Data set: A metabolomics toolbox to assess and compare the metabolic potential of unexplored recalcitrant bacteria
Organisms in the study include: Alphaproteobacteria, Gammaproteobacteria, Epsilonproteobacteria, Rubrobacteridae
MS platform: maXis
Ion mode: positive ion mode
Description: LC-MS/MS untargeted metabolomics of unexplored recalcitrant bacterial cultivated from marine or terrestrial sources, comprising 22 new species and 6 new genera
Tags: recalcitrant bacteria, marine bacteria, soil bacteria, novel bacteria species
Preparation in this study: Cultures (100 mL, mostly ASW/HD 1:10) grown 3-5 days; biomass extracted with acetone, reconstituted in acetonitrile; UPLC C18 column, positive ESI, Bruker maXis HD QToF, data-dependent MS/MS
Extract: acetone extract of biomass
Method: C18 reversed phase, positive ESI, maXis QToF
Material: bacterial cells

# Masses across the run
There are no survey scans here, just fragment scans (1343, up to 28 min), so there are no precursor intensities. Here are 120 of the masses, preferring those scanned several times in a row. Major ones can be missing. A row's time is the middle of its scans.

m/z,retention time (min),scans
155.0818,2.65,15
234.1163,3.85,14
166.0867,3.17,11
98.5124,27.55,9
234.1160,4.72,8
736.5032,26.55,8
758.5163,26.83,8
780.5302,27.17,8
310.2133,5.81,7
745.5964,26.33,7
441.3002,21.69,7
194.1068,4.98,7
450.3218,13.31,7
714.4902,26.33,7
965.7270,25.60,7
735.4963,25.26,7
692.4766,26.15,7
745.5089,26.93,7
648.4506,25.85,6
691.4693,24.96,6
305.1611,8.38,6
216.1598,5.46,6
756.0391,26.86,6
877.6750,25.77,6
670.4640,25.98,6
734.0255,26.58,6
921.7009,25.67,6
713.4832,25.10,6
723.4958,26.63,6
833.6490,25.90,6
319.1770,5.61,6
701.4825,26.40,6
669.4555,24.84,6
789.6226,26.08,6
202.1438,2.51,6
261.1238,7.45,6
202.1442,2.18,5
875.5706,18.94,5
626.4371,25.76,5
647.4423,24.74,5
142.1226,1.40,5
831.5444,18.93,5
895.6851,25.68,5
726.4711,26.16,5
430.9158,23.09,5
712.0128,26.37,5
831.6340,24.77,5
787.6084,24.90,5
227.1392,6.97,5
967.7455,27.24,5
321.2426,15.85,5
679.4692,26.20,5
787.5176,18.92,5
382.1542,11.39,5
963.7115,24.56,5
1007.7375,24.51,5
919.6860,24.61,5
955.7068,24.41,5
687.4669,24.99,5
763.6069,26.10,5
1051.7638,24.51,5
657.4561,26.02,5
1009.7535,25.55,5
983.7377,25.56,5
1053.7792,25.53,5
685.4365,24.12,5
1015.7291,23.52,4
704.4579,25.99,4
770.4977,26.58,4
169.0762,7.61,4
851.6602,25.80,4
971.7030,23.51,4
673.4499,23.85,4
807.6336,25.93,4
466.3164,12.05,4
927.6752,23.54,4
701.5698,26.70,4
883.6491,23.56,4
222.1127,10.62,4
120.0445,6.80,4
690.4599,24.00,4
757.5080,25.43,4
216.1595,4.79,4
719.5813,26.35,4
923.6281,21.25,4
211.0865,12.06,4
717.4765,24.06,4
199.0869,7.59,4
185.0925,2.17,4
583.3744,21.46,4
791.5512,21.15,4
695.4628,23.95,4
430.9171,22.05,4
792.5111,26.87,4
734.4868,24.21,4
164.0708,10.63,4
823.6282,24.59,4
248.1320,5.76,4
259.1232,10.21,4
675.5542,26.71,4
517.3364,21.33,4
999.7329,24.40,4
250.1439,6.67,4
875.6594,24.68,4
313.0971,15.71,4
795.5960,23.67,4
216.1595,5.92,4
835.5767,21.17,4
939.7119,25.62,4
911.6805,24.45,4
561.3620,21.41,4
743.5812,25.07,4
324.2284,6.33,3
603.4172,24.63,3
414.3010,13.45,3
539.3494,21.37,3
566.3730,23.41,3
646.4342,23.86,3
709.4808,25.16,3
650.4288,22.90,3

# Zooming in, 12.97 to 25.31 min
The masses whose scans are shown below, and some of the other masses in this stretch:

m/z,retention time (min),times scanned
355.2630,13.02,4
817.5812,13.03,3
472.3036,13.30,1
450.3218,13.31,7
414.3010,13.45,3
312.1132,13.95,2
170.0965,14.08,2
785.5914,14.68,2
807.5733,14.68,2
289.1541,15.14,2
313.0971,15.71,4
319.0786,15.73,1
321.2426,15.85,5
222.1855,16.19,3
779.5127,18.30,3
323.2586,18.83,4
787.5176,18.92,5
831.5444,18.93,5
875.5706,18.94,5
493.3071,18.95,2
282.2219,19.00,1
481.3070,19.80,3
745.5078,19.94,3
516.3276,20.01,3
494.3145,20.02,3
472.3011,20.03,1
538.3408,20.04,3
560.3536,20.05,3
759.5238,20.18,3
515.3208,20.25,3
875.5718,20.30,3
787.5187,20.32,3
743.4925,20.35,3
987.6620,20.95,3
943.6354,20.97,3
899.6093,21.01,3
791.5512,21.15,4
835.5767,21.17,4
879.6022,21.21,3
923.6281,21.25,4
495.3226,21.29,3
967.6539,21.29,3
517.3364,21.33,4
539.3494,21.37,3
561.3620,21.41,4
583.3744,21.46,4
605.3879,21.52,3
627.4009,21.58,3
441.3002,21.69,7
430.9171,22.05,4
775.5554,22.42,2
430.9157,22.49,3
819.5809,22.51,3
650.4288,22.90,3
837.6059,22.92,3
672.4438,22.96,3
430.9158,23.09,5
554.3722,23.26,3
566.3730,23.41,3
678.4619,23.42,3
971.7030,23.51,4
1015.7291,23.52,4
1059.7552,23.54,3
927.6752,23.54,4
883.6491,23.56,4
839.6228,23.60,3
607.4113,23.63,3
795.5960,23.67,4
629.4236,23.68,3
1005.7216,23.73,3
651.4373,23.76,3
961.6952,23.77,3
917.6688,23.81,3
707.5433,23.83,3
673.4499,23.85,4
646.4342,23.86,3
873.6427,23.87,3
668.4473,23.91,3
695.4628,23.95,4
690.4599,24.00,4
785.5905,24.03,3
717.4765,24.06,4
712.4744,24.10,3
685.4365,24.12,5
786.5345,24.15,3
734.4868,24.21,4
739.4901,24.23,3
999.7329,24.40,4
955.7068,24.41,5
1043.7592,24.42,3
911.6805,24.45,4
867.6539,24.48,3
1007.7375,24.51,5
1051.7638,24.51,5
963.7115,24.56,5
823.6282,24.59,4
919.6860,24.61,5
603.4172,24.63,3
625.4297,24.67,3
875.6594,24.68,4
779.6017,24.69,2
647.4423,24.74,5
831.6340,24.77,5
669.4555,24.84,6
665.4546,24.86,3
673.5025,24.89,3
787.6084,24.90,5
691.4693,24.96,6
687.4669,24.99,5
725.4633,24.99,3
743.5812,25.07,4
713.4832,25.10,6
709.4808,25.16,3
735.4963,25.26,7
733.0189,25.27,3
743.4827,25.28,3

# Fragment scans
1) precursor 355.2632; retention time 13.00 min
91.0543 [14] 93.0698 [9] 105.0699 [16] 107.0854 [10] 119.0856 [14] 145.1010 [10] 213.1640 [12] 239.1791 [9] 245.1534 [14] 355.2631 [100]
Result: Composition C24H35O2+; not identified further. Class: Steroids and steroid derivatives. May be an in-source fragment.
Annotated peaks: 91.0543 C7H7+; 93.0698 C7H9+; 105.0699 C8H9+; 107.0854 C8H11+; 119.0856 C9H11+; 145.1010 C11H13+; 213.1640 C16H21+; 239.1791 C18H23+; 245.1534 C16H21O2+; 355.2631 C24H35O2+ precursor

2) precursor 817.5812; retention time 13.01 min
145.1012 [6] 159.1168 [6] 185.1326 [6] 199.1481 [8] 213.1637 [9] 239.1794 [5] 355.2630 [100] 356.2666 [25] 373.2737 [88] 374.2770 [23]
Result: Composition C48H81O10+; not identified further. Class: Steroids and steroid derivatives.
Annotated peaks: 145.1012 C11H13+; 159.1168 C12H15+; 185.1326 C14H17+; 199.1481 C15H19+; 213.1637 C16H21+; 239.1794 C18H23+; 355.2630 C24H35O2+; 373.2737 C24H37O3+

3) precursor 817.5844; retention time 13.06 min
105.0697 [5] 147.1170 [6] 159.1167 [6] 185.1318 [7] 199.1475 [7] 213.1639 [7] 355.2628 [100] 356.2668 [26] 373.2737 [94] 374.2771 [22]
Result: Composition C48H81O10+; not identified further. Class: Steroids and steroid derivatives.
Annotated peaks: 105.0697 C8H9+; 147.1170 C11H15+; 159.1167 C12H15+; 185.1318 C14H17+; 199.1475 C15H19+; 213.1639 C16H21+; 355.2628 C24H35O2+; 373.2737 C24H37O3+

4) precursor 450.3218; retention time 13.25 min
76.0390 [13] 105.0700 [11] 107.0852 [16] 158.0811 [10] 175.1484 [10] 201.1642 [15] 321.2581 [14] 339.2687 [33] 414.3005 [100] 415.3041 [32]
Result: Glycoursodeoxycholic acid, CC(CCC(=O)NCC(=O)O)C1CCC2C3C(O)CC4CC(O)CCC4(C)C3CCC12C or a close isomer (C26H43NO5, [M+H]+). Class: Steroids and steroid derivatives.
Annotated peaks: 76.0390 C2H6NO2+; 105.0700 C8H9+; 107.0852 C8H11+; 158.0811 C7H12NO3+; 175.1484 C13H19+; 201.1642 C15H21+; 321.2581 C24H33+; 339.2687 C24H35O+; 414.3005 C26H40NO3+ loss of 2 H2O

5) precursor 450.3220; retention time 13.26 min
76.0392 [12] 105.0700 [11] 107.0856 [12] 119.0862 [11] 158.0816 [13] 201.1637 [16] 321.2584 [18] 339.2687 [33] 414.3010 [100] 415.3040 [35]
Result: Glycoursodeoxycholic acid, CC(CCC(=O)NCC(=O)O)C1CCC2C3C(O)CC4CC(O)CCC4(C)C3CCC12C or a close isomer (C26H43NO5, [M+H]+). Class: Steroids and steroid derivatives.
Annotated peaks: 76.0392 C2H6NO2+; 105.0700 C8H9+; 107.0856 C8H11+; 119.0862 C9H11+; 158.0816 C7H12NO3+; 201.1637 C15H21+; 321.2584 C24H33+; 339.2687 C24H35O+; 414.3010 C26H40NO3+ loss of 2 H2O

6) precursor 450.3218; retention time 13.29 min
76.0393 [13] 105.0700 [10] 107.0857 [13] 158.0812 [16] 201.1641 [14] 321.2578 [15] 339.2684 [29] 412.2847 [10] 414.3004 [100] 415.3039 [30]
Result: Tentative: Glycoursodeoxycholic acid (C26H43NO5, [M+H]+), CC(CCC(=O)NCC(=O)O)C1CCC2C3C(O)CC4CC(O)CCC4(C)C3CCC12C, or a close isomer. Ambiguous: glycodeoxycholic acid (CC(CCC(=O)NCC(=O)O)C1CCC2C3CCC4CC(O)CCC4(C)C3CC(O)C12C) fits too. (Lipids and lipid-like molecules > Steroids and steroid derivatives).
Annotated peaks: 76.0393 C2H6NO2+; 105.0700 C8H9+; 107.0857 C8H11+; 158.0812 C7H12NO3+; 201.1641 C15H21+; 321.2578 C24H33+; 339.2684 C24H35O+; 414.3004 C26H40NO3+ loss of 2 H2O

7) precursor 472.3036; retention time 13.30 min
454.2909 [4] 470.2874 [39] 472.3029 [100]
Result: Elutes with scan 4, and the two masses fit one molecule, C26H43NO5, as [M+H]+ there and [M+Na]+ here. The ion is then C26H43NNaO5+.

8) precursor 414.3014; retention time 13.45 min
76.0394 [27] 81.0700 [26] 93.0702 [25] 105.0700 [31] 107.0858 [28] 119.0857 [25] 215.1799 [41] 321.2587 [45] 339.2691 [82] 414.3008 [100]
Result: Composition C26H40NO3+; not identified further. Class: Steroids and steroid derivatives.
Annotated peaks: 76.0394 C2H6NO2+; 81.0700 C6H9+; 93.0702 C7H9+; 105.0700 C8H9+; 107.0858 C8H11+; 119.0857 C9H11+; 215.1799 C16H23+; 321.2587 C24H33+ loss of C2H7NO3; 339.2691 C24H35O+ loss of C2H5NO2; 414.3008 C26H40NO3+ precursor

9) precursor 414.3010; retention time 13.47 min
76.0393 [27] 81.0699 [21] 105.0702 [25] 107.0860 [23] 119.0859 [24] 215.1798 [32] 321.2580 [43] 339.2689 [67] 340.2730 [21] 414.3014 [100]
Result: Composition C26H40NO3+; not identified further. Class: Steroids and steroid derivatives.
Annotated peaks: 76.0393 C2H6NO2+; 81.0699 C6H9+; 105.0702 C8H9+; 107.0860 C8H11+; 119.0859 C9H11+; 215.1798 C16H23+; 321.2580 C24H33+ loss of C2H7NO3; 339.2689 C24H35O+ loss of C2H5NO2; 414.3014 C26H40NO3+ precursor

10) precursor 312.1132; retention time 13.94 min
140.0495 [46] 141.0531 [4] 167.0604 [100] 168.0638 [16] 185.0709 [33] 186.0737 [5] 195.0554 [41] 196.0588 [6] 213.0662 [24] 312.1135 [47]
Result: Ion C20H14N3O+, likely [M+H]+ of C20H13N3O; structure open.
Chance of each structure for C20H13N3O [M+H]+: (1H-Indol-3-yl)(9H-pyrido[3,4-b]indol-1-yl)methanone, O=C(c1c[nH]c2ccccc12)c1nccc2c1[nH]c1ccccc12 0.50; Marinoquinoline F, O=C(c1c[nH]c2ccccc12)c1nc2ccccc2c2cc[nH]c12 0.12; not listed 0.38
Annotated peaks: 140.0495 C10H6N+; 167.0604 C11H7N2+; 185.0709 C11H9N2O+; 195.0554 C12H7N2O+; 312.1135 C20H14N3O+ precursor

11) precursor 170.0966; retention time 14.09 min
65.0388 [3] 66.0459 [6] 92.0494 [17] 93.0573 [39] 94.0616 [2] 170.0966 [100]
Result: Composition C12H12N+; not identified further.
Annotated peaks: 65.0388 C5H5+; 92.0494 C6H6N+ loss of C6H6; 93.0573 C6H7N+•; 170.0966 C12H12N+ precursor

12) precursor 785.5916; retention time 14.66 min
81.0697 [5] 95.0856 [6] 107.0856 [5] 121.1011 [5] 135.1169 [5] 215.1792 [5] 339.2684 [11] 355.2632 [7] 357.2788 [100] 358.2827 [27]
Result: Composition C48H81O8+; not identified further. Class: Steroids and steroid derivatives.
Annotated peaks: 81.0697 C6H9+; 95.0856 C7H11+; 107.0856 C8H11+; 121.1011 C9H13+; 135.1169 C10H15+; 215.1792 C16H23+; 339.2684 C24H35O+; 355.2632 C24H35O2+; 357.2788 C24H37O2+

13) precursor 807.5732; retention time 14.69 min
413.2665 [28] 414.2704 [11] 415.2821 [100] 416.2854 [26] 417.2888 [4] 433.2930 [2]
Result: Composition C48H80NaO8+; not identified further. Class: Steroids and steroid derivatives.
Annotated peaks: 413.2665 C24H38NaO4+; 415.2821 C24H40NaO4+

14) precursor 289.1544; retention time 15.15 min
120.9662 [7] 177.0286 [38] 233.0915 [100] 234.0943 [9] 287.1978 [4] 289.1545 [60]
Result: Ion C12H27NaO4P+, likely [M+Na]+ of C12H27O4P; structure open. Class: Organic phosphoric acids and derivatives.
Chance of each structure for C12H27O4P [M+Na]+: Triisobutyl phosphate, CC(C)COP(=O)(OCC(C)C)OCC(C)C 0.27; Tributyl phosphate, CCCCOP(=O)(OCCCC)OCCCC 0.06; not listed 0.67
Annotated peaks: 177.0286 C4H11NaO4P+; 233.0915 C8H19NaO4P+ loss of C4H8; 289.1545 C12H27NaO4P+ precursor

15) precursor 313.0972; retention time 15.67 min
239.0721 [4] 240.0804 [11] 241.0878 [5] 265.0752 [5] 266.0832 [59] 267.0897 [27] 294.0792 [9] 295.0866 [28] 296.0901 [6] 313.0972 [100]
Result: Ion C20H13N2O2+, likely [M+H]+ of C20H12N2O2; structure open.
Chance of each structure for C20H12N2O2 [M+H]+: 5,8-dihydroquinolino[4,3-b]acridine-6,13-dione, O=c1c2ccccc2[nH]c2cc3c(=O)[nH]c4ccccc4c3cc12 0.19; 5,12-dihydroquinolino[4,3-j]phenanthridine-6,13-dione, O=c1[nH]c2ccccc2c2cc3c(=O)[nH]c4ccccc4c3cc12 0.13; O=c1[nH]c2ccccc2c2c1c(=O)[nH]c1c3ccccc3ccc12 0.10; Quinacridone, O=c1c2ccccc2[nH]c2cc3c(=O)c4ccccc4[nH]c3cc12 0.07; 5,13-dihydroquinolino[2,3-a]acridine-8,14-dione, O=c1c2ccccc2[nH]c2c1ccc1[nH]c3ccccc3c(=O)c12 0.04; not listed 0.47
Annotated peaks: 240.0804 C18H10N+ loss of C2H3NO2; 266.0832 C19H10N2+•; 295.0866 C20H11N2O+ loss of H2O; 313.0972 C20H13N2O2+ precursor

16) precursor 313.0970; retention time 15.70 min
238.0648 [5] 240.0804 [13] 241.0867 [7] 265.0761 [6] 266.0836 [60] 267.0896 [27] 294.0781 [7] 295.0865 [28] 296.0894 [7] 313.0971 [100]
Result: Ion C20H13N2O2+, likely [M+H]+ of C20H12N2O2; structure open.
Chance of each structure for C20H12N2O2 [M+H]+: 5,8-dihydroquinolino[4,3-b]acridine-6,13-dione, O=c1c2ccccc2[nH]c2cc3c(=O)[nH]c4ccccc4c3cc12 0.19; 5,12-dihydroquinolino[4,3-j]phenanthridine-6,13-dione, O=c1[nH]c2ccccc2c2cc3c(=O)[nH]c4ccccc4c3cc12 0.13; O=c1[nH]c2ccccc2c2c1c(=O)[nH]c1c3ccccc3ccc12 0.10; Quinacridone, O=c1c2ccccc2[nH]c2cc3c(=O)c4ccccc4[nH]c3cc12 0.07; 5,13-dihydroquinolino[2,3-a]acridine-8,14-dione, O=c1c2ccccc2[nH]c2c1ccc1[nH]c3ccccc3c(=O)c12 0.04; not listed 0.47
Annotated peaks: 240.0804 C18H10N+ loss of C2H3NO2; 266.0836 C19H10N2+•; 295.0865 C20H11N2O+ loss of H2O; 313.0971 C20H13N2O2+ precursor

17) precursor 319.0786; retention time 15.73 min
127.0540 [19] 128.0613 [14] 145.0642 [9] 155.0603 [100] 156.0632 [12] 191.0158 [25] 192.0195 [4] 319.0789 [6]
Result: Tentative composition C20H15O2S+. Some main peaks are unassigned, so the spectrum may be mixed.

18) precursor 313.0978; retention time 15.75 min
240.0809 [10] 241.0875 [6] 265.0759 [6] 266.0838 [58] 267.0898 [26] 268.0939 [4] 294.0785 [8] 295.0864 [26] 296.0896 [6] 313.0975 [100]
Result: Ion C20H13N2O2+, likely [M+H]+ of C20H12N2O2; structure open.
Chance of each structure for C20H12N2O2 [M+H]+: 5,8-dihydroquinolino[4,3-b]acridine-6,13-dione, O=c1c2ccccc2[nH]c2cc3c(=O)[nH]c4ccccc4c3cc12 0.19; 5,12-dihydroquinolino[4,3-j]phenanthridine-6,13-dione, O=c1[nH]c2ccccc2c2cc3c(=O)[nH]c4ccccc4c3cc12 0.13; O=c1[nH]c2ccccc2c2c1c(=O)[nH]c1c3ccccc3ccc12 0.10; Quinacridone, O=c1c2ccccc2[nH]c2cc3c(=O)c4ccccc4[nH]c3cc12 0.07; 5,13-dihydroquinolino[2,3-a]acridine-8,14-dione, O=c1c2ccccc2[nH]c2c1ccc1[nH]c3ccccc3c(=O)c12 0.04; not listed 0.47
Annotated peaks: 240.0809 C18H10N+ loss of C2H3NO2; 266.0838 C19H10N2+•; 295.0864 C20H11N2O+ loss of H2O; 313.0975 C20H13N2O2+ precursor

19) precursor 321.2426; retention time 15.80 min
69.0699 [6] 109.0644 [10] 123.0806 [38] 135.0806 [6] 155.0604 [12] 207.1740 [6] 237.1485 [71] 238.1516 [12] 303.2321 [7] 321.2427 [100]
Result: Composition C20H33O3+; not identified further.
Annotated peaks: 69.0699 C5H9+; 109.0644 C7H9O+; 123.0806 C8H11O+; 135.0806 C9H11O+; 207.1740 C14H23O+; 237.1485 C14H21O3+ loss of C6H12; 303.2321 C20H31O2+ loss of H2O; 321.2427 C20H33O3+ precursor

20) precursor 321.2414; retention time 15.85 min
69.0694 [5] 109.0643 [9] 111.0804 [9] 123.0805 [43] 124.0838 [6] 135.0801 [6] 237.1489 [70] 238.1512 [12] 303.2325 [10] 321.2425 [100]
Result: Composition C20H33O3+; not identified further.
Annotated peaks: 69.0694 C5H9+; 109.0643 C7H9O+; 111.0804 C7H11O+; 123.0805 C8H11O+; 135.0801 C9H11O+; 237.1489 C14H21O3+ loss of C6H12; 303.2325 C20H31O2+ loss of H2O; 321.2425 C20H33O3+ precursor

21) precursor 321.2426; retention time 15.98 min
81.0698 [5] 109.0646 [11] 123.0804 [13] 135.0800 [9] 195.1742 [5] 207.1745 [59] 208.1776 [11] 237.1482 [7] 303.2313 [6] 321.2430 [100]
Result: Composition C20H33O3+; not identified further.
Annotated peaks: 81.0698 C6H9+; 109.0646 C7H9O+; 123.0804 C8H11O+; 135.0800 C9H11O+; 195.1742 C13H23O+; 207.1745 C14H23O+; 237.1482 C14H21O3+ loss of C6H12; 303.2313 C20H31O2+ loss of H2O; 321.2430 C20H33O3+ precursor

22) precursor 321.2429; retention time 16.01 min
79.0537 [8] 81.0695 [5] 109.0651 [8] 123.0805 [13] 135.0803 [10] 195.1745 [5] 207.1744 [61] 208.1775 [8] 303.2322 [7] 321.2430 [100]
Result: Composition C20H33O3+; not identified further.
Annotated peaks: 79.0537 C6H7+; 81.0695 C6H9+; 109.0651 C7H9O+; 123.0805 C8H11O+; 135.0803 C9H11O+; 195.1745 C13H23O+; 207.1744 C14H23O+; 303.2322 C20H31O2+ loss of H2O; 321.2430 C20H33O3+ precursor

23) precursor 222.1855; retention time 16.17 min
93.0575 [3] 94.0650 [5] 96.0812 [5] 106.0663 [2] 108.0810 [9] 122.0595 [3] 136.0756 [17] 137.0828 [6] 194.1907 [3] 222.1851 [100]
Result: Ion C14H24NO+, likely [M+H]+ of C14H23NO; structure open.
Annotated peaks: 93.0575 C6H7N+•; 94.0650 C6H8N+; 96.0812 C6H10N+; 108.0810 C7H10N+; 122.0595 C7H8NO+; 136.0756 C8H10NO+ loss of C6H14; 137.0828 C8H11NO+•; 194.1907 C13H24N+ loss of CO; 222.1851 C14H24NO+ precursor

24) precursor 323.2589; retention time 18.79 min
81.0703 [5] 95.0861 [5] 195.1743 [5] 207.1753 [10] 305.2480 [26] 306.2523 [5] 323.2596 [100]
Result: Composition C20H35O3+; not identified further.
Annotated peaks: 81.0703 C6H9+; 95.0861 C7H11+; 195.1743 C13H23O+; 207.1753 C14H23O+; 305.2480 C20H33O2+ loss of H2O; 323.2596 C20H35O3+ precursor

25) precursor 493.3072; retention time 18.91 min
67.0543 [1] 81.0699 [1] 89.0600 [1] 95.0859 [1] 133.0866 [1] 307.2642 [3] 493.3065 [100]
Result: Tentative composition C30H41N2O4+. This scan alone may not settle the call.
Annotated peaks: 67.0543 C5H7+; 81.0699 C6H9+; 95.0859 C7H11+; 307.2642 C20H35O2+; 493.3065 C30H41N2O4+ precursor

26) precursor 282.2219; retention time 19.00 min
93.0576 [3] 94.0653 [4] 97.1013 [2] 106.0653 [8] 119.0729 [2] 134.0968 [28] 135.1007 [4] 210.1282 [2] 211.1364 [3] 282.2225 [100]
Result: [M+H]+ of C20H27N; best candidate, uncertain: N-phenyl-4-(2,4,4-trimethylpentan-2-yl)aniline, CC(C)(C)CC(C)(C)c1ccc(Nc2ccccc2)cc1. Class: Benzene and substituted derivatives.
Chance of each structure for C20H27N [M+H]+: N-phenyl-4-(2,4,4-trimethylpentan-2-yl)aniline, CC(C)(C)CC(C)(C)c1ccc(Nc2ccccc2)cc1 0.55; DBDPA, CC(C)(C)c1ccc(Nc2ccc(C(C)(C)C)cc2)cc1 0.10; 4-(2-methylheptan-2-yl)-N-phenylaniline, CCCCCC(C)(C)c1ccc(Nc2ccccc2)cc1 0.06; not listed 0.29
Annotated peaks: 94.0653 C6H8N+; 97.1013 C7H13+; 106.0653 C7H8N+; 134.0968 C9H12N+; 210.1282 C15H16N+ loss of C5H12; 211.1364 C15H17N+•; 282.2225 C20H28N+ precursor

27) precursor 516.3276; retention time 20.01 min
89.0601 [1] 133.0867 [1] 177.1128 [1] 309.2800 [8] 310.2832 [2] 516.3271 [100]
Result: Small ions: 133.0867 C6H13O3+, 89.0601 C4H9O2+. No formula scored well. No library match.

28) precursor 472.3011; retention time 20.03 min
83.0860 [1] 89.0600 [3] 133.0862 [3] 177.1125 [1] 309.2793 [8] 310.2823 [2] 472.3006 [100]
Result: Small ions: 89.0600 C4H9O2+, 83.0860 C6H11+. No formula scored well. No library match.

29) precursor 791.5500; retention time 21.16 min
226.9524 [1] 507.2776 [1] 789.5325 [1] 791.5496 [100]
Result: Composition C40H80NaO13+; not identified further. This ion alone may not settle the call.

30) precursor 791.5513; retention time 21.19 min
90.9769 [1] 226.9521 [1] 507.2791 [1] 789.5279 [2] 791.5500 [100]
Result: Tentative composition C40H80NaO13+. This ion alone may not settle the call.

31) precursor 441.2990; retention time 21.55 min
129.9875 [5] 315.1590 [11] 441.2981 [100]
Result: Composition C26H42NaO4+; not identified further. This scan alone may not settle the call.

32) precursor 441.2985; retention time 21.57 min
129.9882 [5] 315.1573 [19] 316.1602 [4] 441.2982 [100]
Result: Ion C26H42NaO4+, likely [M+Na]+ of C26H42O4; structure open. Class: Benzene and substituted derivatives.
Annotated peaks: 315.1573 C17H24NaO4+; 441.2982 C26H42NaO4+ precursor

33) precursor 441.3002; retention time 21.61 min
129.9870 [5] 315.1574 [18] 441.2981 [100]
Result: Ion C26H42NaO4+, likely [M+Na]+ of C26H42O4; structure open. Class: Benzene and substituted derivatives. This scan alone may not settle the call.
Chance of each structure for C26H42O4 [M+Na]+: Diisononyl phthalate, CC(C)CCCCCCOC(=O)c1ccccc1C(=O)OCCCCCCC(C)C 0.26; bis(2,5-dimethylheptyl) benzene-1,2-dicarboxylate, CCC(C)CCC(C)COC(=O)c1ccccc1C(=O)OCC(C)CCC(C)CC 0.07; bis(2-ethylheptyl) benzene-1,2-dicarboxylate, CCCCCC(CC)COC(=O)c1ccccc1C(=O)OCC(CC)CCCCC 0.06; bis(2-methyloctyl) benzene-1,2-dicarboxylate, CCCCCCC(C)COC(=O)c1ccccc1C(=O)OCC(C)CCCCCC 0.05; CCC(C)CCCCCOC(=O)c1ccccc1C(=O)OCC(C)CCC(C)CC 0.04; not listed 0.52
Annotated peaks: 315.1574 C17H24NaO4+; 441.2981 C26H42NaO4+ precursor

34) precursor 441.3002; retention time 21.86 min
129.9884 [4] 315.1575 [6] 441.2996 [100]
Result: [M+Na]+ of C26H42O4; a weak lead is Diisononyl phthalate, CC(C)CCCCCCOC(=O)c1ccccc1C(=O)OCCCCCCC(C)C or something close to it. Class: Benzene and substituted derivatives. This scan alone may not settle the call.
Annotated peaks: 315.1575 C17H24NaO4+; 441.2996 C26H42NaO4+ precursor

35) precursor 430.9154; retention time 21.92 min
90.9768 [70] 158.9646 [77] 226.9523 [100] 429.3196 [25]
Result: Likely salt cluster ion.

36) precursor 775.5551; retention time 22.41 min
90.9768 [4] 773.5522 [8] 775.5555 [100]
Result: Tentative composition C40H80NaO12+. This ion alone may not settle the call.

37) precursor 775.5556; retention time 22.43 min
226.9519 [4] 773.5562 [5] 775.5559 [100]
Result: Tentative composition C40H80NaO12+. This ion alone may not settle the call.

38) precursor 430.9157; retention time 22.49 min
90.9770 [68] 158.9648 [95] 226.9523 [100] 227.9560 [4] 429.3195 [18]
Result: Likely salt cluster ion. This scan alone may not settle the call.

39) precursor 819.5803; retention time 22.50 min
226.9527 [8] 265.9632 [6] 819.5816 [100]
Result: Tentative composition C42H84NaO13+. This ion alone may not settle the call.

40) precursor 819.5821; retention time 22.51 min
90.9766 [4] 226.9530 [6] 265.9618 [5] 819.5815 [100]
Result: Tentative composition C42H84NaO13+. This ion alone may not settle the call.

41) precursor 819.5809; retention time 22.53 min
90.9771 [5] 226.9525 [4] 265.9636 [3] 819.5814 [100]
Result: Tentative composition C42H84NaO13+. This ion alone may not settle the call.

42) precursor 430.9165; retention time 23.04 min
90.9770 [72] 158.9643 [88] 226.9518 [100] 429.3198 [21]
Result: Likely salt cluster ion. This scan alone may not settle the call.

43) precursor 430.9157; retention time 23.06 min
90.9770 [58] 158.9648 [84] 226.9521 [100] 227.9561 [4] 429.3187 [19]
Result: Likely salt cluster ion.

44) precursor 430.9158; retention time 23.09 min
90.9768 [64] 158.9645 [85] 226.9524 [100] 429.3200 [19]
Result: Likely salt cluster ion. This scan alone may not settle the call.

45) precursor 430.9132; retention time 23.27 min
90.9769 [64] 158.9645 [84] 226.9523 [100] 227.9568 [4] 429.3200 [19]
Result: Likely salt cluster ion.

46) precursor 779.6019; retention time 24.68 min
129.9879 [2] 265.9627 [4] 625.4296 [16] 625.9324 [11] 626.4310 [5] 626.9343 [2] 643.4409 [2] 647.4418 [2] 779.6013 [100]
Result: Tentative composition C44H84NaO9+. This scan alone may not settle the call.

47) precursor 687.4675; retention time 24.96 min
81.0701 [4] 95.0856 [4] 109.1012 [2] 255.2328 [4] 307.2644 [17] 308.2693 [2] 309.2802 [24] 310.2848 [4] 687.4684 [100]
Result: Small ions: 109.1012 C8H13+, 95.0856 C7H11+, 81.0701 C6H9+. No formula scored well. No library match.

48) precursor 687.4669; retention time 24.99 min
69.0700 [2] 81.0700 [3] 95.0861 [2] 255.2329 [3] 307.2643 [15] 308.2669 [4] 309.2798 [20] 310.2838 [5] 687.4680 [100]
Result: Small ions: 95.0861 C7H11+, 81.0700 C6H9+, 69.0700 C5H9+. No formula scored well. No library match.

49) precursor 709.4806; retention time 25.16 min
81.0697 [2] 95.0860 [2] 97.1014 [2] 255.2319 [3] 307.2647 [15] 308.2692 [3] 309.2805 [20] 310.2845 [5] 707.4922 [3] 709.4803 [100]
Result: Small ions: 97.1014 C7H13+, 95.0860 C7H11+, 81.0697 C6H9+. No formula scored well. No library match.

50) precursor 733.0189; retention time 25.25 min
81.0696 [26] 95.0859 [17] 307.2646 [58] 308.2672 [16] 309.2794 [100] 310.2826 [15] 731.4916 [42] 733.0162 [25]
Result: Small ions: 95.0859 C7H11+, 81.0696 C6H9+. No formula scored well. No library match.

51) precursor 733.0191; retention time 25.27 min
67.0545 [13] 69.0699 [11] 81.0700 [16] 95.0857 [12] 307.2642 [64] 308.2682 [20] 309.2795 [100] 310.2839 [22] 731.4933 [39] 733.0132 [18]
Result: Small ions: 95.0857 C7H11+, 81.0700 C6H9+, 69.0699 C5H9+, 67.0545 C5H7+. No formula scored well. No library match.

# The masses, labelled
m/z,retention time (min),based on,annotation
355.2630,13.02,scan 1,C24H35O2+
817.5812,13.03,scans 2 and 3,C48H81O10+
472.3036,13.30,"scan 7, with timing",probably [M+Na]+ of the molecule that gives 450.3218 (Glycoursodeoxycholic acid or an isomer)
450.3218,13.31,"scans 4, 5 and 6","Glycoursodeoxycholic acid or an isomer, C26H43NO5 [M+H]+"
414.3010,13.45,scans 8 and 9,C26H40NO3+
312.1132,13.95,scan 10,probably C20H13N3O [M+H]+
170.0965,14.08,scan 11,C12H12N+
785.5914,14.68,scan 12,C48H81O8+
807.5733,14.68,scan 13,C48H80NaO8+
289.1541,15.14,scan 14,probably C12H27O4P [M+Na]+
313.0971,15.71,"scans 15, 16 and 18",probably C20H12N2O2 [M+H]+
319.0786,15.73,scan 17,tentatively C20H15O2S+ (the spectrum may be mixed)
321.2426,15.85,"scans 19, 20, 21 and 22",C20H33O3+
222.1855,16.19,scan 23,probably C14H23NO [M+H]+
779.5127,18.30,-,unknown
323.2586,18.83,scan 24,C20H35O3+
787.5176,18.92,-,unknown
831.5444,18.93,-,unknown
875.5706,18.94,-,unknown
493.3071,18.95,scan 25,tentatively C30H41N2O4+
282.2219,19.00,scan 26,"tentatively N-phenyl-4-(2,4,4-trimethylpentan-2-yl)aniline, C20H27N [M+H]+, usually a lab contaminant"
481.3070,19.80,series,"probably a PEG-type polymer or detergent, one of a series with steps of C2H4O"
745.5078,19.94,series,"probably a PEG-type polymer or detergent, one of a series with steps of C2H4O"
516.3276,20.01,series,"probably a PEG-type polymer or detergent, one of a series with steps of C2H4O"
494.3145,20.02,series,"probably a PEG-type polymer or detergent, one of a series with steps of C2H4O"
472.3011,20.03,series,"probably a PEG-type polymer or detergent, one of a series with steps of C2H4O"
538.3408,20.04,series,"probably a PEG-type polymer or detergent, one of a series with steps of C2H4O"
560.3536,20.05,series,"probably a PEG-type polymer or detergent, one of a series with steps of C2H4O"
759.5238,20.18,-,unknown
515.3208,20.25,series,"probably a PEG-type polymer or detergent, one of a series with steps of C2H4O"
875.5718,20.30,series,"probably a PEG-type polymer or detergent, one of a series with steps of C2H4O"
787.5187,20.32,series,"probably a PEG-type polymer or detergent, one of a series with steps of C2H4O"
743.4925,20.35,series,"probably a PEG-type polymer or detergent, one of a series with steps of C2H4O"
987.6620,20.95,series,"probably a PEG-type polymer or detergent, one of a series with steps of C2H4O"
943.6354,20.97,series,"probably a PEG-type polymer or detergent, one of a series with steps of C2H4O"
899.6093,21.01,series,"probably a PEG-type polymer or detergent, one of a series with steps of C2H4O"
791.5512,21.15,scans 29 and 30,probably C40H80NaO13+
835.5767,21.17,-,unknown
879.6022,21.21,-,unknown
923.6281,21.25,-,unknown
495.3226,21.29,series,"probably a PEG-type polymer or detergent, one of a series with steps of C2H4O"
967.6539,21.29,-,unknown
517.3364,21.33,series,"probably a PEG-type polymer or detergent, one of a series with steps of C2H4O"
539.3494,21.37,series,"probably a PEG-type polymer or detergent, one of a series with steps of C2H4O"
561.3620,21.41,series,"probably a PEG-type polymer or detergent, one of a series with steps of C2H4O"
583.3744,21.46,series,"probably a PEG-type polymer or detergent, one of a series with steps of C2H4O"
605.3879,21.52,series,"probably a PEG-type polymer or detergent, one of a series with steps of C2H4O"
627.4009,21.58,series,"probably a PEG-type polymer or detergent, one of a series with steps of C2H4O"
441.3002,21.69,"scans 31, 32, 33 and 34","tentatively Diisononyl phthalate or an isomer, C26H42O4 [M+Na]+, usually a lab contaminant"
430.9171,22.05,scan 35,probably a salt cluster ion
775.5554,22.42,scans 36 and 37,tentatively C40H80NaO12+
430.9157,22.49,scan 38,probably a salt cluster ion
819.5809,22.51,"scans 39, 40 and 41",tentatively C42H84NaO13+
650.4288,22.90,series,"probably a PEG-type polymer or detergent, one of a series with steps of C2H4O"
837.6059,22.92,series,"probably a PEG-type polymer or detergent, one of a series with steps of C2H4O"
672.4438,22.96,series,"probably a PEG-type polymer or detergent, one of a series with steps of C2H4O"
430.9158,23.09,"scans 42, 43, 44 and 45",probably a salt cluster ion
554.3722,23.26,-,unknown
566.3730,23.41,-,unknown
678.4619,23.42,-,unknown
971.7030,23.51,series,"probably a PEG-type polymer or detergent, one of a series with steps of C2H4O"
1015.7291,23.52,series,"probably a PEG-type polymer or detergent, one of a series with steps of C2H4O"
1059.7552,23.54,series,"probably a PEG-type polymer or detergent, one of a series with steps of C2H4O"
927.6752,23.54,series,"probably a PEG-type polymer or detergent, one of a series with steps of C2H4O"
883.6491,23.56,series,"probably a PEG-type polymer or detergent, one of a series with steps of C2H4O"
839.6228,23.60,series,"probably a PEG-type polymer or detergent, one of a series with steps of C2H4O"
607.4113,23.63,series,"probably a PEG-type polymer or detergent, one of a series with steps of C2H4O"
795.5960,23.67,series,"probably a PEG-type polymer or detergent, one of a series with steps of C2H4O"
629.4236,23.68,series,"probably a PEG-type polymer or detergent, one of a series with steps of C2H4O"
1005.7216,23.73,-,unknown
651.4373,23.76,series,"probably a PEG-type polymer or detergent, one of a series with steps of C2H4O"
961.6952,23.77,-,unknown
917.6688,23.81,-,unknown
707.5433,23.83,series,"probably a PEG-type polymer or detergent, one of a series with steps of C2H4O"
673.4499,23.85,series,"probably a PEG-type polymer or detergent, one of a series with steps of C2H4O"
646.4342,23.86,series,"probably a PEG-type polymer or detergent, one of a series with steps of C2H4O"
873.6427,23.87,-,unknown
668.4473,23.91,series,"probably a PEG-type polymer or detergent, one of a series with steps of C2H4O"
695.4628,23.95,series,"probably a PEG-type polymer or detergent, one of a series with steps of C2H4O"
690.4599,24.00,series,"probably a PEG-type polymer or detergent, one of a series with steps of C2H4O"
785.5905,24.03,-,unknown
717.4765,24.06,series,"probably a PEG-type polymer or detergent, one of a series with steps of C2H4O"
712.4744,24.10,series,"probably a PEG-type polymer or detergent, one of a series with steps of C2H4O"
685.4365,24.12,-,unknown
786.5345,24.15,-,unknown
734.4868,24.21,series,"probably a PEG-type polymer or detergent, one of a series with steps of C2H4O"
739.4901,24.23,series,"probably a PEG-type polymer or detergent, one of a series with steps of C2H4O"
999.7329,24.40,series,"probably a PEG-type polymer or detergent, one of a series with steps of C2H4O"
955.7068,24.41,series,"probably a PEG-type polymer or detergent, one of a series with steps of C2H4O"
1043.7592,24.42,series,"probably a PEG-type polymer or detergent, one of a series with steps of C2H4O"
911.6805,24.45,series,"probably a PEG-type polymer or detergent, one of a series with steps of C2H4O"
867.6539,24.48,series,"probably a PEG-type polymer or detergent, one of a series with steps of C2H4O"
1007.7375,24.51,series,"probably a PEG-type polymer or detergent, one of a series with steps of C2H4O"
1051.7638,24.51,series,"probably a PEG-type polymer or detergent, one of a series with steps of C2H4O"
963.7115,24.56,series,"probably a PEG-type polymer or detergent, one of a series with steps of C2H4O"
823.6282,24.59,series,"probably a PEG-type polymer or detergent, one of a series with steps of C2H4O"
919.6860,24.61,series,"probably a PEG-type polymer or detergent, one of a series with steps of C2H4O"
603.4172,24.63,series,"probably a PEG-type polymer or detergent, one of a series with steps of C2H4O"
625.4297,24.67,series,"probably a PEG-type polymer or detergent, one of a series with steps of C2H4O"
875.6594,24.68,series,"probably a PEG-type polymer or detergent, one of a series with steps of C2H4O"
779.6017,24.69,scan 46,"tentatively C44H84NaO9+, in a PEG-type series, so probably a contaminant"
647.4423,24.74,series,"probably a PEG-type polymer or detergent, one of a series with steps of C2H4O"
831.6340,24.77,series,"probably a PEG-type polymer or detergent, one of a series with steps of C2H4O"
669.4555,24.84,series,"probably a PEG-type polymer or detergent, one of a series with steps of C2H4O"
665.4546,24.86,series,"probably a PEG-type polymer or detergent, one of a series with steps of C2H4O"
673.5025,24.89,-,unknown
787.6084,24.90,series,"probably a PEG-type polymer or detergent, one of a series with steps of C2H4O"
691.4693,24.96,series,"probably a PEG-type polymer or detergent, one of a series with steps of C2H4O"
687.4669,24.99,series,"probably a PEG-type polymer or detergent, one of a series with steps of C2H4O"
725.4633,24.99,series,"probably a PEG-type polymer or detergent, one of a series with steps of C2H4O"
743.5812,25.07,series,"probably a PEG-type polymer or detergent, one of a series with steps of C2H4O"
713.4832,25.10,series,"probably a PEG-type polymer or detergent, one of a series with steps of C2H4O"
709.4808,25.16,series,"probably a PEG-type polymer or detergent, one of a series with steps of C2H4O"
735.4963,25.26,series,"probably a PEG-type polymer or detergent, one of a series with steps of C2H4O"
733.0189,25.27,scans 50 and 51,unknown
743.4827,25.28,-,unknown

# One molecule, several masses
- At 13.31 min, 2 masses probably come from one molecule, Glycoursodeoxycholic acid or an isomer (C26H43NO5): 450.3218 [M+H]+ and 472.3036 [M+Na]+.